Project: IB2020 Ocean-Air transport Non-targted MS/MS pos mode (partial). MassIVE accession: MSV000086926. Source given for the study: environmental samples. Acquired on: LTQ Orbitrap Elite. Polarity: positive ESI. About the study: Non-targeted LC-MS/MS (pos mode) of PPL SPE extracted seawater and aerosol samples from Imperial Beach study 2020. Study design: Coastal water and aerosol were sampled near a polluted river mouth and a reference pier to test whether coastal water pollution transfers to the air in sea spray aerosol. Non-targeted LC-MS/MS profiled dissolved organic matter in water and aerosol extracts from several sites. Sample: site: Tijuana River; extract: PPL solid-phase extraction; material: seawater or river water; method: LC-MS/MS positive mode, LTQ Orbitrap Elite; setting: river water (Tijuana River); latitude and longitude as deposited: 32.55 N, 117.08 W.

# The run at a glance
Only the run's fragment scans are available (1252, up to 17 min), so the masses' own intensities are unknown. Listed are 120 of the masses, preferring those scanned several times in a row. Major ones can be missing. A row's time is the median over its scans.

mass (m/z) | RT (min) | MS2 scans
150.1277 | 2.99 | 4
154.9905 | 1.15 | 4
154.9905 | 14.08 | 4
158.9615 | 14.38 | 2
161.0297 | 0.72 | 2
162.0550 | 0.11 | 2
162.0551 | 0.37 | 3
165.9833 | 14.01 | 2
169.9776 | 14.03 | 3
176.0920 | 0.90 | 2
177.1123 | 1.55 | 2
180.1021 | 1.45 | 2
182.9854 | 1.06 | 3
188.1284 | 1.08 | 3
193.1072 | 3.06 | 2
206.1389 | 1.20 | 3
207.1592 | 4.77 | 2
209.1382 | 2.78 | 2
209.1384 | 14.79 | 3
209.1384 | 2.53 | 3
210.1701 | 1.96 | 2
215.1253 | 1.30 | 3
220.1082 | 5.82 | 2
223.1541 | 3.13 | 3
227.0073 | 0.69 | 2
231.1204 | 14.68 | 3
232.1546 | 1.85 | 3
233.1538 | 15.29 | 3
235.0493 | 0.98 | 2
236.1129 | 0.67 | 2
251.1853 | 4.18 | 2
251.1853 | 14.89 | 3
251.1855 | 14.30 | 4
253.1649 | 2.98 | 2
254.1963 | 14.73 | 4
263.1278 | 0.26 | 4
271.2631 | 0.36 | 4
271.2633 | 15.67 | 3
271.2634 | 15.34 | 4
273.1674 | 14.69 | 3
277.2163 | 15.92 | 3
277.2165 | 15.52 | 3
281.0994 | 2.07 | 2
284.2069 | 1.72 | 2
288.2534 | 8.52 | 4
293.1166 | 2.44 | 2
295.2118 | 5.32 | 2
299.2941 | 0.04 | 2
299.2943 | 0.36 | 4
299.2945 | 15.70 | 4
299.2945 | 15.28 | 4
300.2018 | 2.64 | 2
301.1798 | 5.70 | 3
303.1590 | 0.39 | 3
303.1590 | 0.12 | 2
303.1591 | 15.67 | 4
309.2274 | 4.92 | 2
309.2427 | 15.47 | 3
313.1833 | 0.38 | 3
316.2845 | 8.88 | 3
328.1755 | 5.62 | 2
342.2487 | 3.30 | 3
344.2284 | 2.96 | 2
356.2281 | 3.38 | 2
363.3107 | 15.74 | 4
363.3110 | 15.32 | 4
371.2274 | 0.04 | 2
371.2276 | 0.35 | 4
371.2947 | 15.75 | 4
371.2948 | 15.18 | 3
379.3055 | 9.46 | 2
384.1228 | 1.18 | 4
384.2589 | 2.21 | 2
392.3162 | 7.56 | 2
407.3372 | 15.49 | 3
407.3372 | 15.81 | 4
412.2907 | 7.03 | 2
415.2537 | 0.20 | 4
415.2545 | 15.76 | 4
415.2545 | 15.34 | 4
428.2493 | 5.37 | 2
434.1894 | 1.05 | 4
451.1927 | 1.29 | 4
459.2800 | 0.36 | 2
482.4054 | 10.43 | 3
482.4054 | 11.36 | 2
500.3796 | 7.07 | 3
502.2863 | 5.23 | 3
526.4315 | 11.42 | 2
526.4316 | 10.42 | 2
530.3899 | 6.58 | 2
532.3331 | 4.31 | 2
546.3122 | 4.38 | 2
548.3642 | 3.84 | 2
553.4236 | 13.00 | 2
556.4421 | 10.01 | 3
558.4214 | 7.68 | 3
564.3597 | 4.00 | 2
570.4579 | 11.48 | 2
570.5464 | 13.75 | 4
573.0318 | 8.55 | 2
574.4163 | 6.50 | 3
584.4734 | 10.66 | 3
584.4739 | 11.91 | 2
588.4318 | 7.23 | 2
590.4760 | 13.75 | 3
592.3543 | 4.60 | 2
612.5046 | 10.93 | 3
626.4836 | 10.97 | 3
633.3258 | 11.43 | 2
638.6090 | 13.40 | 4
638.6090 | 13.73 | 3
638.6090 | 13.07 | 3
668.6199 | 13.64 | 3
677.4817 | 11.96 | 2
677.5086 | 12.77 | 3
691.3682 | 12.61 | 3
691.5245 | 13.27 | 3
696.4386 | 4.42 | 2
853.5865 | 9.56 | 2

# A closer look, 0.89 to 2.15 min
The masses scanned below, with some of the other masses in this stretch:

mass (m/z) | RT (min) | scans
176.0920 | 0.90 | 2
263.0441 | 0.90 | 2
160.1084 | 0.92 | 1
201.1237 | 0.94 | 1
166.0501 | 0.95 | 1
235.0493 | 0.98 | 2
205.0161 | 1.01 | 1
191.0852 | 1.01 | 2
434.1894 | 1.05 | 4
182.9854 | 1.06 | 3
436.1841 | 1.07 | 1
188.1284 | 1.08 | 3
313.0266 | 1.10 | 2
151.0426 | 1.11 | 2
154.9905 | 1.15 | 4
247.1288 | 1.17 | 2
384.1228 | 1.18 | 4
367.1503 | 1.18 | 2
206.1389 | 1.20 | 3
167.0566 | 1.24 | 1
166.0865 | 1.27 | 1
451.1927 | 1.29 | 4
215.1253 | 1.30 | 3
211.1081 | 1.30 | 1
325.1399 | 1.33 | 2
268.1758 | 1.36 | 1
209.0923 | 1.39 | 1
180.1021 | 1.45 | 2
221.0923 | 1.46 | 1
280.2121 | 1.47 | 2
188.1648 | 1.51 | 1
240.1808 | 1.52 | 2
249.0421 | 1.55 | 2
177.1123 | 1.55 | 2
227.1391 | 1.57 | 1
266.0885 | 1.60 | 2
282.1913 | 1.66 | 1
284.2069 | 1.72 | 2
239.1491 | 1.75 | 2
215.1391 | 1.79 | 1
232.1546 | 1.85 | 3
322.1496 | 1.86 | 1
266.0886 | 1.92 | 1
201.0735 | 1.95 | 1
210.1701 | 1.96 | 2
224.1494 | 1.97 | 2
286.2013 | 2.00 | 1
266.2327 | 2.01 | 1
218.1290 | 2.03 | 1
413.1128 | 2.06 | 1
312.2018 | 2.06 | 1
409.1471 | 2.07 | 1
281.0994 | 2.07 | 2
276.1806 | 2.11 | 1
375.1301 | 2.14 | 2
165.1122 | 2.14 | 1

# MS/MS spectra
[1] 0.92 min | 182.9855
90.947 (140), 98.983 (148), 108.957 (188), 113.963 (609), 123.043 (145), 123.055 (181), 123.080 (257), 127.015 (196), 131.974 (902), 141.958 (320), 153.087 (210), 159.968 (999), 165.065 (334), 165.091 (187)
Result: Probably not a sample metabolite as such: iron adduct ion, FeC5H7N2O2+. A better scan would help confirm this.

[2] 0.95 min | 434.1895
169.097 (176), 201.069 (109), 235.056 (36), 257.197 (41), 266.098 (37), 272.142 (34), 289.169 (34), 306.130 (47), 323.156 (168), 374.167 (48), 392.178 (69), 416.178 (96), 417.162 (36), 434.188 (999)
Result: Neutral losses: H2O to 416.178, C2H2O to 392.178, C2H4O2 to 374.167. Tentative formulas, best first: C25H28N3O2S+, score 0.61; C19H29N3NaO7+, score 0.39. If right, neutral C25H27N3O2S, [M+H]+. Under C25H28N3O2S+: fragments: 417.162 C25H25N2O2S+, 416.178 C25H26N3OS+, 392.178 C23H26N3OS+, 374.167 C23H24N3S+, 323.156 C20H23N2S+, 306.130 C20H20NS+, 289.169 C20H21N2+, 266.098 C17H16NS+, 235.056 C16H11S+, 169.097 C8H13N2O2+. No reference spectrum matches.

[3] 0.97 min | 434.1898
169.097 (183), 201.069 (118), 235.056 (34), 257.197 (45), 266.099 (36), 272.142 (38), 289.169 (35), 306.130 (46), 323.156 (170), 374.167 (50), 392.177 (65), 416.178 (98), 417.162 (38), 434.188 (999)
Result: C25H28N3O2S+ fits the precursor's mass; [M+H]+ of C25H27N3O2S. Structure not assigned.
Peak formulas, by exact mass: m/z 169.097 C8H13N2O2+; m/z 235.056 C16H11S+ (loss of C9H17N3O2); m/z 266.099 C17H16NS+ (loss of C8H12N2O2); m/z 289.169 C20H21N2+ (loss of C5H7NO2S); m/z 306.130 C20H20NS+ (loss of C5H8N2O2); m/z 323.156 C20H23N2S+ (loss of C5H5NO2); m/z 374.167 C23H24N3S+ (loss of C2H4O2); m/z 392.177 C23H26N3OS+ (loss of C2H2O); m/z 416.178 C25H26N3OS+ (loss of H2O); m/z 417.162 C25H25N2O2S+ (loss of NH3); m/z 434.188 precursor

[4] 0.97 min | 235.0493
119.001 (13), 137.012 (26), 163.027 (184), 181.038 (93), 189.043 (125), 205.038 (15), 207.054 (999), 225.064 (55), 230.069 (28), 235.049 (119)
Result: Reads as metal adduct ion.

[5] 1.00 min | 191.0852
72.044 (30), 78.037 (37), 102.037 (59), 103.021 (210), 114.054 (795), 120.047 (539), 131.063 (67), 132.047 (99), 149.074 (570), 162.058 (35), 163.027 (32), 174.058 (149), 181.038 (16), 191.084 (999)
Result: Likely formula C7H14N2O2S ([M+H]+, ion C7H15N2O2S+). Class: Carboxylic acids and derivatives.
Candidates for C7H14N2O2S [M+H]+, with the chance of each: S-[2-(3-aminopropanoylamino)ethyl] ethanethioate, CC(=O)SCCNC(=O)CCN: 38%; CC(=O)NCCC(=O)SCCN (in silico): 4%; something else: 58%
Peak formulas, by exact mass: m/z 78.037 C2H8NS+ (loss of C5H7NO2); m/z 102.037 C4H8NS+ (loss of C3H7NO2); m/z 103.021 C4H7OS+ (loss of C3H8N2O); m/z 114.054 C5H8NO2+ (loss of C2H7NS); m/z 120.047 C4H10NOS+ (loss of C3H5NO); m/z 131.063 C5H11N2S+ (loss of C2H4O2); m/z 132.047 C5H10NOS+ (loss of C2H5NO); m/z 149.074 C5H13N2OS+ (loss of C2H2O); m/z 162.058 C6H12NO2S+ (loss of CH3N); m/z 174.058 C7H12NO2S+ (loss of NH3); m/z 191.084 precursor

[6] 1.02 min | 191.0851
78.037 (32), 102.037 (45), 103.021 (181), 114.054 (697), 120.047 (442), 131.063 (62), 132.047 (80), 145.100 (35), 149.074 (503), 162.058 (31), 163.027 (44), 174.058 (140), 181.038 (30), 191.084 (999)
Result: Likely formula C7H14N2O2S ([M+H]+, ion C7H15N2O2S+).
Candidates for C7H14N2O2S [M+H]+, with the chance of each: S-[2-(3-aminopropanoylamino)ethyl] ethanethioate, CC(=O)SCCNC(=O)CCN: 38%; CC(=O)NCCC(=O)SCCN (in silico): 4%; something else: 58%
Peak formulas, by exact mass: m/z 78.037 C2H8NS+ (loss of C5H7NO2); m/z 102.037 C4H8NS+ (loss of C3H7NO2); m/z 103.021 C4H7OS+ (loss of C3H8N2O); m/z 114.054 C5H8NO2+ (loss of C2H7NS); m/z 120.047 C4H10NOS+ (loss of C3H5NO); m/z 131.063 C5H11N2S+ (loss of C2H4O2); m/z 132.047 C5H10NOS+ (loss of C2H5NO); m/z 149.074 C5H13N2OS+ (loss of C2H2O); m/z 162.058 C6H12NO2S+ (loss of CH3N); m/z 174.058 C7H12NO2S+ (loss of NH3); m/z 191.084 precursor

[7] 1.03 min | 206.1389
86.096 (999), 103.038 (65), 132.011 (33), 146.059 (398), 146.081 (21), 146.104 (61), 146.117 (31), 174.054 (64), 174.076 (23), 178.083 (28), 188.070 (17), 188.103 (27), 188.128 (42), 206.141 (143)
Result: Ion formula probably C9H20NO4+. A better scan would help confirm this.
Peak formulas, by exact mass: m/z 86.096 C5H12N+ (loss of C4H8O4); m/z 103.038 C4H7O3+ (loss of C5H13NO); m/z 188.128 C9H18NO3+ (loss of H2O)

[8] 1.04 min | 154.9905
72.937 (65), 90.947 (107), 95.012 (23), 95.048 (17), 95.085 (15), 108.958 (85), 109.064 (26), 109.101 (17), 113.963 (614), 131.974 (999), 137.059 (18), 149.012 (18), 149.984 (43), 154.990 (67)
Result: Reads as inorganic or metal-containing ion.

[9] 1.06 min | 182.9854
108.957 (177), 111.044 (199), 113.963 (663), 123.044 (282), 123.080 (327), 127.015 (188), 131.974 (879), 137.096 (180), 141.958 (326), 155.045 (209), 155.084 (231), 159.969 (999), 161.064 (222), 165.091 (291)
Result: Probably not a sample metabolite as such: iron adduct ion, FeC5H7N2O2+. A better scan would help confirm this.

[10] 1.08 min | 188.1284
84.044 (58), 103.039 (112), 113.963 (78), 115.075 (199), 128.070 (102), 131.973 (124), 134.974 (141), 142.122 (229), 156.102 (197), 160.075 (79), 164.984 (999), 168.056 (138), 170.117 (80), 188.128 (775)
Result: Likely formula C9H17NO3 ([M+H]+, ion C9H18NO3+).

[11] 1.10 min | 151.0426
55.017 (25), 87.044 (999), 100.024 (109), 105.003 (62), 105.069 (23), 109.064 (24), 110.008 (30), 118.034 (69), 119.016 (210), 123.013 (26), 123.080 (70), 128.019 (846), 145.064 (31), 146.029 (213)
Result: Likely formula C5H10O3S ([M+H]+, ion C5H11O3S+).
Peak formulas, by exact mass: m/z 87.044 C4H7O2+ (loss of CH4OS); m/z 119.016 C4H7O2S+ (loss of CH4O)

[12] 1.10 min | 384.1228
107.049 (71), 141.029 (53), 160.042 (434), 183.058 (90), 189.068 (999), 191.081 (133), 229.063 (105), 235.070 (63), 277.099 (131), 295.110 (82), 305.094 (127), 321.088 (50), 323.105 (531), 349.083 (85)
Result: [M+H]+ of C16H21N3O6S; a weak lead is amoxicilloic acid, CC1(C)SC(C(NC(=O)C(N)c2ccc(O)cc2)C(=O)O)NC1C(=O)O or something close to it.
Peak formulas, by exact mass: m/z 107.049 C7H7O+; m/z 141.029 C5H5N2O3+; m/z 160.042 C6H10NO2S+; m/z 183.058 C8H11N2OS+; m/z 191.081 C10H11N2O2+ (loss of C6H11NO4S); m/z 229.063 C9H13N2O3S+ (loss of C7H9NO3); m/z 235.070 C11H11N2O4+ (loss of C5H11NO2S); m/z 277.099 C14H17N2O2S+ (loss of C2H5NO4); m/z 295.110 C14H19N2O3S+ (loss of C2H3NO3); m/z 305.094 C15H17N2O3S+ (loss of CH5NO3); m/z 321.088 C15H17N2O4S+ (loss of CH5NO2); m/z 323.105 C15H19N2O4S+ (loss of CH3NO2); m/z 349.083 C16H17N2O5S+ (loss of H2O + NH3)

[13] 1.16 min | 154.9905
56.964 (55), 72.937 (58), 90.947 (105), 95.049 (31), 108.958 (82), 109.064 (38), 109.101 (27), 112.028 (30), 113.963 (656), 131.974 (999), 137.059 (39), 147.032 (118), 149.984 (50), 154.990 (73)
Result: Probably not a sample metabolite as such: iron adduct ion, FeC4H7N2O+.

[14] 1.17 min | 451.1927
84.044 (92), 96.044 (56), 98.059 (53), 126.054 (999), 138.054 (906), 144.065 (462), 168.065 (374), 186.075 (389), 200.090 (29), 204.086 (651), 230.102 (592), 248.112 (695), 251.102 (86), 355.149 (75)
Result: Ion formula probably C18H31N2O11+.
Peak formulas, by exact mass: m/z 84.044 C4H6NO+; m/z 96.044 C5H6NO+; m/z 98.059 C5H8NO+; m/z 126.054 C6H8NO2+; m/z 138.054 C7H8NO2+; m/z 144.065 C6H10NO3+; m/z 168.065 C8H10NO3+; m/z 186.075 C8H12NO4+; m/z 204.086 C8H14NO5+; m/z 230.102 C10H16NO5+; m/z 248.112 C10H18NO6+; m/z 355.149 C16H23N2O7+

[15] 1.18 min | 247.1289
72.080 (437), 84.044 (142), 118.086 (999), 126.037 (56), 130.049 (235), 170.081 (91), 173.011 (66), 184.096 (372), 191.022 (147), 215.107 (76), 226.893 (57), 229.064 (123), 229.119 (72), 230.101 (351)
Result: [M+H]+ of C10H18N2O5; best candidate, uncertain: gamma-glutamylvaline, CC(C)C(NC(=O)CCC(N)C(=O)O)C(=O)O.
Candidates for C10H18N2O5 [M+H]+, with the chance of each: gamma-glutamylvaline, CC(C)C(NC(=O)CCC(N)C(=O)O)C(=O)O: 64%; 2-amino-5-[[(1S)-1-carboxybutyl]amino]-5-oxopentanoic acid, CCCC(NC(=O)CCC(N)C(=O)O)C(=O)O: 4%; something else: 32%
Peak formulas, by exact mass: m/z 72.080 C4H10N+ (loss of C6H9NO5); m/z 84.044 C4H6NO+ (loss of C6H13NO4); m/z 118.086 C5H12NO2+ (loss of C5H7NO3); m/z 130.049 C5H8NO3+ (loss of C5H11NO2); m/z 170.081 C8H12NO3+ (loss of C2H7NO2); m/z 184.096 C9H14NO3+ (loss of CH5NO2); m/z 230.101 C10H16NO5+ (loss of NH3)

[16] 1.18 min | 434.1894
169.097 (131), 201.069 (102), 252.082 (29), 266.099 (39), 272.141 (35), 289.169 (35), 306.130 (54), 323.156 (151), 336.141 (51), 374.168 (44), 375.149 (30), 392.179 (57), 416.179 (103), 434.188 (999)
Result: Small ions: 169.097 C8H13N2O2+. No formula scored well. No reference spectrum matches.

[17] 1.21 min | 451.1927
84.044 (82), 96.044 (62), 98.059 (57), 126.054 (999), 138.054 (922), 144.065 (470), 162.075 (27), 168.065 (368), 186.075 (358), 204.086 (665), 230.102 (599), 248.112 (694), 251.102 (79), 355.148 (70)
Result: Ion formula probably C18H31N2O11+.
Peak formulas, by exact mass: m/z 84.044 C4H6NO+; m/z 96.044 C5H6NO+; m/z 98.059 C5H8NO+; m/z 126.054 C6H8NO2+; m/z 138.054 C7H8NO2+; m/z 144.065 C6H10NO3+; m/z 168.065 C8H10NO3+; m/z 186.075 C8H12NO4+; m/z 204.086 C8H14NO5+; m/z 230.102 C10H16NO5+; m/z 248.112 C10H18NO6+; m/z 355.148 C16H23N2O7+

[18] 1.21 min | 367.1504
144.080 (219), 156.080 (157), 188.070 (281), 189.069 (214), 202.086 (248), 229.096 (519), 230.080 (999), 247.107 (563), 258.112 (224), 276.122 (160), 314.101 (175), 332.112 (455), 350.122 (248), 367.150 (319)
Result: Likely 1-beta-D-Glucopyranosyl-L-tryptophan, NC(Cc1cn(C2OC(CO)C(O)C(O)C2O)c2ccccc12)C(=O)O or a close isomer (C17H22N2O7, [M+H]+).
Peak formulas, by exact mass: m/z 144.080 C10H10N+; m/z 156.080 C11H10N+; m/z 188.070 C11H10NO2+ (loss of C6H13NO5); m/z 189.069 C15H9+; m/z 202.086 C12H12NO2+ (loss of C5H11NO5); m/z 229.096 C13H13N2O2+ (loss of C4H10O5); m/z 230.080 C13H12NO3+ (loss of C4H11NO4); m/z 247.107 C13H15N2O3+ (loss of C4H8O4); m/z 258.112 C15H16NO3+ (loss of C2H7NO4); m/z 276.122 C15H18NO4+ (loss of C2H5NO3); m/z 314.101 C17H16NO5+ (loss of 2 H2O + NH3); m/z 332.112 C17H18NO6+ (loss of H2O + NH3); m/z 350.122 C17H20NO7+ (loss of NH3); m/z 367.150 precursor

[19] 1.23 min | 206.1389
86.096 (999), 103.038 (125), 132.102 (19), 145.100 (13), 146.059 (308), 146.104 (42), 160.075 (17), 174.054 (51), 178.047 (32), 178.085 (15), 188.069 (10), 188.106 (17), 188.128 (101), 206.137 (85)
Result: Likely formula C9H19NO4 ([M+H]+, ion C9H20NO4+).
Candidates for C9H19NO4 [M+H]+, with the chance of each: 2,3-dihydroxypropyl (2S)-2-amino-4-methylpentanoate, CC(C)CC(N)C(=O)OCC(O)CO (in silico): 7%; CCC(C)C(N)C(=O)OCC(O)CO (in silico): 6%; something else: 87%
Peak formulas, by exact mass: m/z 86.096 C5H12N+ (loss of C4H8O4); m/z 103.038 C4H7O3+ (loss of C5H13NO); m/z 188.128 C9H18NO3+ (loss of H2O); m/z 206.137 precursor

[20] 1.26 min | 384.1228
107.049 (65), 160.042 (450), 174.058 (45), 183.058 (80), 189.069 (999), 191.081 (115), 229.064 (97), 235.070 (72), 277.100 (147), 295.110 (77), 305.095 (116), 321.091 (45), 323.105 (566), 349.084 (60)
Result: [M+H]+ of C16H21N3O6S; a weak lead is amoxicilloic acid, CC1(C)SC(C(NC(=O)C(N)c2ccc(O)cc2)C(=O)O)NC1C(=O)O or something close to it.
Peak formulas, by exact mass: m/z 107.049 C7H7O+; m/z 160.042 C6H10NO2S+; m/z 174.058 C7H12NO2S+; m/z 183.058 C8H11N2OS+; m/z 191.081 C10H11N2O2+ (loss of C6H11NO4S); m/z 229.064 C9H13N2O3S+ (loss of C7H9NO3); m/z 235.070 C11H11N2O4+ (loss of C5H11NO2S); m/z 277.100 C14H17N2O2S+ (loss of C2H5NO4); m/z 295.110 C14H19N2O3S+ (loss of C2H3NO3); m/z 305.095 C15H17N2O3S+ (loss of CH5NO3); m/z 323.105 C15H19N2O4S+ (loss of CH3NO2); m/z 349.084 C16H17N2O5S+ (loss of H2O + NH3)

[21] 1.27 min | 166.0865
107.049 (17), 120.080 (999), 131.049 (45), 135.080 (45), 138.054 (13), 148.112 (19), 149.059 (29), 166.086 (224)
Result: C9H11NO2, seen as [M+H]+; assigned to Phenylalanine, NC(Cc1ccccc1)C(=O)O.
Candidates for C9H11NO2 [M+H]+, with the chance of each: Phenylalanine, NC(Cc1ccccc1)C(=O)O: 93%; something else: 7%
Peak formulas, by exact mass: m/z 120.080 C8H10N+ phenylalanine immonium; m/z 131.049 C9H7O+ (loss of H2O + NH3); m/z 166.086 precursor

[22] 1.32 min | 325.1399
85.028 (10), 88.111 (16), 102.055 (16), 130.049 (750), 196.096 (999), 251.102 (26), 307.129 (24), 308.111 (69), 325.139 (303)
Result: Likely formula C15H20N2O6 ([M+H]+, ion C15H21N2O6+).
Candidates for C15H20N2O6 [M+H]+, with the chance of each: NC(CCC(=O)NC(CCc1ccc(O)cc1)C(=O)O)C(=O)O: 19%; NC(Cc1ccccc1)C(O)C(=O)NC(CCC(=O)O)C(=O)O: 3%; COc1ccc(CC(NC(=O)CCC(N)C(=O)O)C(=O)O)cc1 (in silico): 3%; something else: 75%
Peak formulas, by exact mass: m/z 130.049 C5H8NO3+ (loss of C10H13NO3); m/z 196.096 C10H14NO3+ (loss of C5H7NO3); m/z 308.111 C15H18NO6+ (loss of NH3); m/z 325.139 precursor

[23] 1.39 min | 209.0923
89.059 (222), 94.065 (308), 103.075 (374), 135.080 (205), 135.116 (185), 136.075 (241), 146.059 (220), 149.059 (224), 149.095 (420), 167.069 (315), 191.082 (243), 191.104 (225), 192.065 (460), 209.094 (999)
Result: Composition C10H13N2O3+; not identified further.
Peak formulas, by exact mass: m/z 89.059 C4H9O2+ (loss of C6H4N2O); m/z 94.065 C6H8N+ (loss of C4H5NO3); m/z 135.080 C9H11O+ (loss of CH2N2O2); m/z 136.075 C8H10NO+ (loss of C2H3NO2); m/z 146.059 C9H8NO+ (loss of CH5NO2); m/z 149.059 C9H9O2+ (loss of CH4N2O); m/z 167.069 C9H11O3+ (loss of CH2N2); m/z 191.082 C10H11N2O2+ (loss of H2O); m/z 192.065 C10H10NO3+ (loss of NH3)

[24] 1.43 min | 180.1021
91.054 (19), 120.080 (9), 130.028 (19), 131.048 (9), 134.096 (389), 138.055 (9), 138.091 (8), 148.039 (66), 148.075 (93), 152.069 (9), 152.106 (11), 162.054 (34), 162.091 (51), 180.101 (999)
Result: Likely formula C10H13NO2 ([M+H]+, ion C10H14NO2+).
Candidates for C10H13NO2 [M+H]+, with the chance of each: N-Methylphenylalanine, CNC(Cc1ccccc1)C(=O)O: 6%; fusaric acid, CCCCc1ccc(C(=O)O)nc1: 4%; something else: 90%
Peak formulas, by exact mass: m/z 91.054 C7H7+ (loss of C3H7NO2); m/z 134.096 C9H12N+ (loss of CH2O2); m/z 148.075 C9H10NO+ (loss of CH4O); m/z 162.091 C10H12NO+ (loss of H2O); m/z 180.101 precursor

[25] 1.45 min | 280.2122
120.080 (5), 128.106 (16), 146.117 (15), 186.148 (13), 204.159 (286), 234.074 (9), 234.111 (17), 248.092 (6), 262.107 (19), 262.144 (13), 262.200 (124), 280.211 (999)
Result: Likely formula C13H29NO5 ([M+H]+, ion C13H30NO5+).
Peak formulas, by exact mass: m/z 128.106 C7H14NO+; m/z 146.117 C7H16NO2+ (loss of C6H14O3); m/z 186.148 C10H20NO2+; m/z 204.159 C10H22NO3+ (loss of C3H8O2); m/z 262.200 C13H28NO4+ (loss of H2O); m/z 280.211 precursor

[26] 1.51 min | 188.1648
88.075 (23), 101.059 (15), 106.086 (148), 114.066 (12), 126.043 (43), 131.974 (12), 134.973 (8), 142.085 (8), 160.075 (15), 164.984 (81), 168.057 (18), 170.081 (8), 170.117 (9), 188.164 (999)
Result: Likely formula C10H21NO2 ([M+H]+, ion C10H22NO2+).
Candidates for C10H21NO2 [M+H]+, with the chance of each: Cyclohexyldiethanolamine, OCCN(CCO)C1CCCCC1: 28%; something else: 72%
Peak formulas, by exact mass: m/z 88.075 C4H10NO+ (loss of C6H12O); m/z 101.059 C5H9O2+ (loss of C5H13N); m/z 106.086 C4H12NO2+ (loss of C6H10); m/z 188.164 precursor

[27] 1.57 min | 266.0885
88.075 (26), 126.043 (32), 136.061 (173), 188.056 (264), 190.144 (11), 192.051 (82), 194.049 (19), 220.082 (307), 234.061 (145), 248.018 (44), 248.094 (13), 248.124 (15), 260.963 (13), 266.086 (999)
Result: Likely formula C10H11N5O4 ([M+H]+, ion C10H12N5O4+). Class: Carboxylic acids and derivatives.
Candidates for C10H11N5O4 [M+H]+, with the chance of each: COC(=O)CC(Nc1ncnc2nc[nH]c12)C(=O)O (in silico): 10%; 2-(7H-purin-6-ylamino)pentanedioic acid, O=C(O)CCC(Nc1ncnc2nc[nH]c12)C(=O)O: 4%; something else: 86%
Peak formulas, by exact mass: m/z 136.061 C5H6N5+ (loss of C5H6O4); m/z 188.056 C8H6N5O+ (loss of C2H6O3); m/z 192.051 C7H6N5O2+ (loss of C3H6O2); m/z 220.082 C9H10N5O2+ (loss of CH2O2); m/z 234.061 C9H8N5O3+ (loss of CH4O); m/z 266.086 precursor

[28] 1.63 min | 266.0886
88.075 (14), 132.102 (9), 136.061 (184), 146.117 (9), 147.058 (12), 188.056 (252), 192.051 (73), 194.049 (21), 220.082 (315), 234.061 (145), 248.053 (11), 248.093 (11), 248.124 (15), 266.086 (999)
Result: Likely formula C10H11N5O4 ([M+H]+, ion C10H12N5O4+).
Candidates for C10H11N5O4 [M+H]+, with the chance of each: COC(=O)CC(Nc1ncnc2nc[nH]c12)C(=O)O (in silico): 10%; 2-(7H-purin-6-ylamino)pentanedioic acid, O=C(O)CCC(Nc1ncnc2nc[nH]c12)C(=O)O: 4%; something else: 86%
Peak formulas, by exact mass: m/z 136.061 C5H6N5+ (loss of C5H6O4); m/z 188.056 C8H6N5O+ (loss of C2H6O3); m/z 192.051 C7H6N5O2+ (loss of C3H6O2); m/z 220.082 C9H10N5O2+ (loss of CH2O2); m/z 234.061 C9H8N5O3+ (loss of CH4O); m/z 266.086 precursor

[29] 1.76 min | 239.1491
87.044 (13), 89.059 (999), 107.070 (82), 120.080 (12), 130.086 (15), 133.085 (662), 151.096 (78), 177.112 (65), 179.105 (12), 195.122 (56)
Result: Composition C10H23O6+; not identified further. May be an in-source fragment.
Peak formulas, by exact mass: m/z 89.059 C4H9O2+ (loss of C6H14O4); m/z 107.070 C4H11O3+ (loss of C6H12O3); m/z 151.096 C6H15O4+ (loss of C4H8O2); m/z 177.112 C8H17O4+ (loss of C2H6O2); m/z 195.122 C8H19O5+ (loss of C2H4O)

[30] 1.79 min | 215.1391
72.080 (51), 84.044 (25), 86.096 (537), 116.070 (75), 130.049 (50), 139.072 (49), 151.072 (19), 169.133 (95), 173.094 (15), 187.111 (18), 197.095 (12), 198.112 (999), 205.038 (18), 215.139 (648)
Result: Likely formula C10H18N2O3 ([M+H]+, ion C10H19N2O3+). Class: Carboxylic acids and derivatives.
Candidates for C10H18N2O3 [M+H]+, with the chance of each: 2-amino-5-oxo-5-piperidin-1-ylpentanoic acid, NC(CCC(=O)N1CCCCC1)C(=O)O (in silico): 13%; something else: 87%
Peak formulas, by exact mass: m/z 72.080 C4H10N+ (loss of C6H9NO3); m/z 86.096 C5H12N+ (loss of C5H7NO3); m/z 116.070 C5H10NO2+ (loss of C5H9NO); m/z 130.049 C5H8NO3+ (loss of C5H11N); m/z 169.133 C9H17N2O+ (loss of CH2O2); m/z 198.112 C10H16NO3+ (loss of NH3); m/z 215.139 precursor

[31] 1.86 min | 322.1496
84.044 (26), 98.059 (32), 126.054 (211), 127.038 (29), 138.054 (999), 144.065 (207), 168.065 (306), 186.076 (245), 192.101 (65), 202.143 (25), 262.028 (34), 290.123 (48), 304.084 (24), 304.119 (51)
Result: Likely formula C13H23NO8 ([M+H]+, ion C13H24NO8+).
Peak formulas, by exact mass: m/z 126.054 C6H8NO2+ (loss of C7H16O6); m/z 138.054 C7H8NO2+; m/z 144.065 C6H10NO3+ (loss of C7H14O5); m/z 168.065 C8H10NO3+; m/z 186.076 C8H12NO4+ (loss of C5H12O4); m/z 192.101 C11H14NO2+

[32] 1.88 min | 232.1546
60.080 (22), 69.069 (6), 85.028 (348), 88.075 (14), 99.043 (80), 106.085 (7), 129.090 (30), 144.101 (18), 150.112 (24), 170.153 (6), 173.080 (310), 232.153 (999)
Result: CAR 4:0, C11H21NO4, [M+H]+; acylcarnitine by its class-specific fragments. The spectrum gives chain length, not branching or attachment site.
Peak formulas, by exact mass: m/z 60.080 C3H10N+ (loss of C8H12O4); m/z 85.028 C4H5O2+ (loss of C7H17NO2); m/z 88.075 C4H10NO+ (loss of C7H12O3); m/z 99.043 C5H7O2+ (loss of C6H15NO2); m/z 129.090 C7H13O2+ (loss of C4H9NO2); m/z 144.101 C7H14NO2+ (loss of C4H8O2); m/z 150.112 C6H16NO3+ (loss of C5H6O); m/z 173.080 C8H13O4+ (loss of C3H9N); m/z 232.153 precursor

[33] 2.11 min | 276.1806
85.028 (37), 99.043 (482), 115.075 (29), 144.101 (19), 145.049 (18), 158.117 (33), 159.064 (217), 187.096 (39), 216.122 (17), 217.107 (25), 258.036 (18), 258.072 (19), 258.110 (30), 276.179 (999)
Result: Composition C13H26NO5+; not identified further.
Peak formulas, by exact mass: m/z 85.028 C4H5O2+ (loss of C9H21NO3); m/z 99.043 C5H7O2+ (loss of C8H19NO3); m/z 115.075 C6H11O2+ (loss of C7H15NO3); m/z 158.117 C8H16NO2+ (loss of C5H10O3); m/z 159.064 C7H11O4+ (loss of C6H15NO); m/z 187.096 C9H15O4+ (loss of C4H11NO); m/z 276.179 precursor

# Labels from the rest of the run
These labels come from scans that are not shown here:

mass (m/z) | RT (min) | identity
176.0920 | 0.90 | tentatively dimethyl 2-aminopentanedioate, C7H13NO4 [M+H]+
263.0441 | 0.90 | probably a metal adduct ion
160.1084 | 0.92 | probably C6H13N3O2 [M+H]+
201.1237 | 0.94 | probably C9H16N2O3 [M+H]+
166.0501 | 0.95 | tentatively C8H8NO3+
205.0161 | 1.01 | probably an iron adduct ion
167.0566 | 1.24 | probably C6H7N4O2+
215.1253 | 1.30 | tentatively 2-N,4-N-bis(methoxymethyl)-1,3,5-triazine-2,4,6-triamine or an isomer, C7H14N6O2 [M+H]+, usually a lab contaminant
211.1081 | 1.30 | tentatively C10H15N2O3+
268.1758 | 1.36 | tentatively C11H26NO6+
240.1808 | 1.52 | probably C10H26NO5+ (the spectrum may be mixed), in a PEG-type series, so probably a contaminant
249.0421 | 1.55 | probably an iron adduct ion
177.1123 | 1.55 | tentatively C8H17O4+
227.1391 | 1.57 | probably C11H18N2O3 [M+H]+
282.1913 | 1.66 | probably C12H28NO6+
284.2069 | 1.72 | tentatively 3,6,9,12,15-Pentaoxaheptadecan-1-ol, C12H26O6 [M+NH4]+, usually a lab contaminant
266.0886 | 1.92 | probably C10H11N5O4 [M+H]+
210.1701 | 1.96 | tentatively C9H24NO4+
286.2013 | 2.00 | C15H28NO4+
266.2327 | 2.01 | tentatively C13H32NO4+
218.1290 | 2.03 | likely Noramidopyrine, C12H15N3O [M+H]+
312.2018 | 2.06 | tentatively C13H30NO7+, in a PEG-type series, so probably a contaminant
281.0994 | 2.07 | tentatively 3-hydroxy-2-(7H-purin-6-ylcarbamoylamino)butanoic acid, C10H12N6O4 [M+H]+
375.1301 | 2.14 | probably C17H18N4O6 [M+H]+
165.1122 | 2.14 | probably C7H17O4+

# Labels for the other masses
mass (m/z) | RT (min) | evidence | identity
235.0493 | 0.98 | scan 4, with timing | probably [M+2Na-H]+ of the molecule that gives 191.0852 (C7H14N2O2S)
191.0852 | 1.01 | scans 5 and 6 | probably C7H14N2O2S [M+H]+
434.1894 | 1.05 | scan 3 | probably C25H27N3O2S [M+H]+
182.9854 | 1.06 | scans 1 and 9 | probably an iron adduct ion
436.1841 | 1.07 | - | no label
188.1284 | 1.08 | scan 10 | probably C9H17NO3 [M+H]+
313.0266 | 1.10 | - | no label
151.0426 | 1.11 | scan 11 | probably C5H10O3S [M+H]+
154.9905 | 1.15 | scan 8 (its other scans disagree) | probably an inorganic or metal-containing ion
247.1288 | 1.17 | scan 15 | tentatively gamma-glutamylvaline, C10H18N2O5 [M+H]+
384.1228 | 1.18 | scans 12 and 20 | tentatively amoxicilloic acid or an isomer, C16H21N3O6S [M+H]+
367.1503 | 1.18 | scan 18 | likely 1-beta-D-Glucopyranosyl-L-tryptophan or an isomer, C17H22N2O7 [M+H]+
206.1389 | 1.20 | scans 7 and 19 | probably C9H19NO4 [M+H]+
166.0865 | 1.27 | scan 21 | Phenylalanine, C9H11NO2 [M+H]+
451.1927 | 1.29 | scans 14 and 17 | tentatively C18H31N2O11+
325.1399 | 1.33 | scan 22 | probably C15H20N2O6 [M+H]+
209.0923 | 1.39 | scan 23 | C10H13N2O3+
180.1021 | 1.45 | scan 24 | probably C10H13NO2 [M+H]+
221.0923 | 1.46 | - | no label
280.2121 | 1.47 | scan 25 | probably C13H29NO5 [M+H]+
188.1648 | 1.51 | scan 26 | probably C10H21NO2 [M+H]+
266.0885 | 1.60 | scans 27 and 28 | probably C10H11N5O4 [M+H]+
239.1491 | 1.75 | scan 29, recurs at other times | C10H23O6+ (perhaps background, or a peak's tail)
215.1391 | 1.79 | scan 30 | probably C10H18N2O3 [M+H]+
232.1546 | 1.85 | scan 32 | CAR 4:0, C11H21NO4 [M+H]+
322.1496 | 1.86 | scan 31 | probably C13H23NO8 [M+H]+
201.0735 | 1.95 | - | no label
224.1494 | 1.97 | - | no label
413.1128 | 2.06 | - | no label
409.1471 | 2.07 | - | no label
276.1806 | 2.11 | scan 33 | C13H26NO5+

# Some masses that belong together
- At 1.01 min, 2 masses probably come from one molecule, C7H14N2O2S: 191.0852 [M+H]+ and 235.0493 [M+2Na-H]+.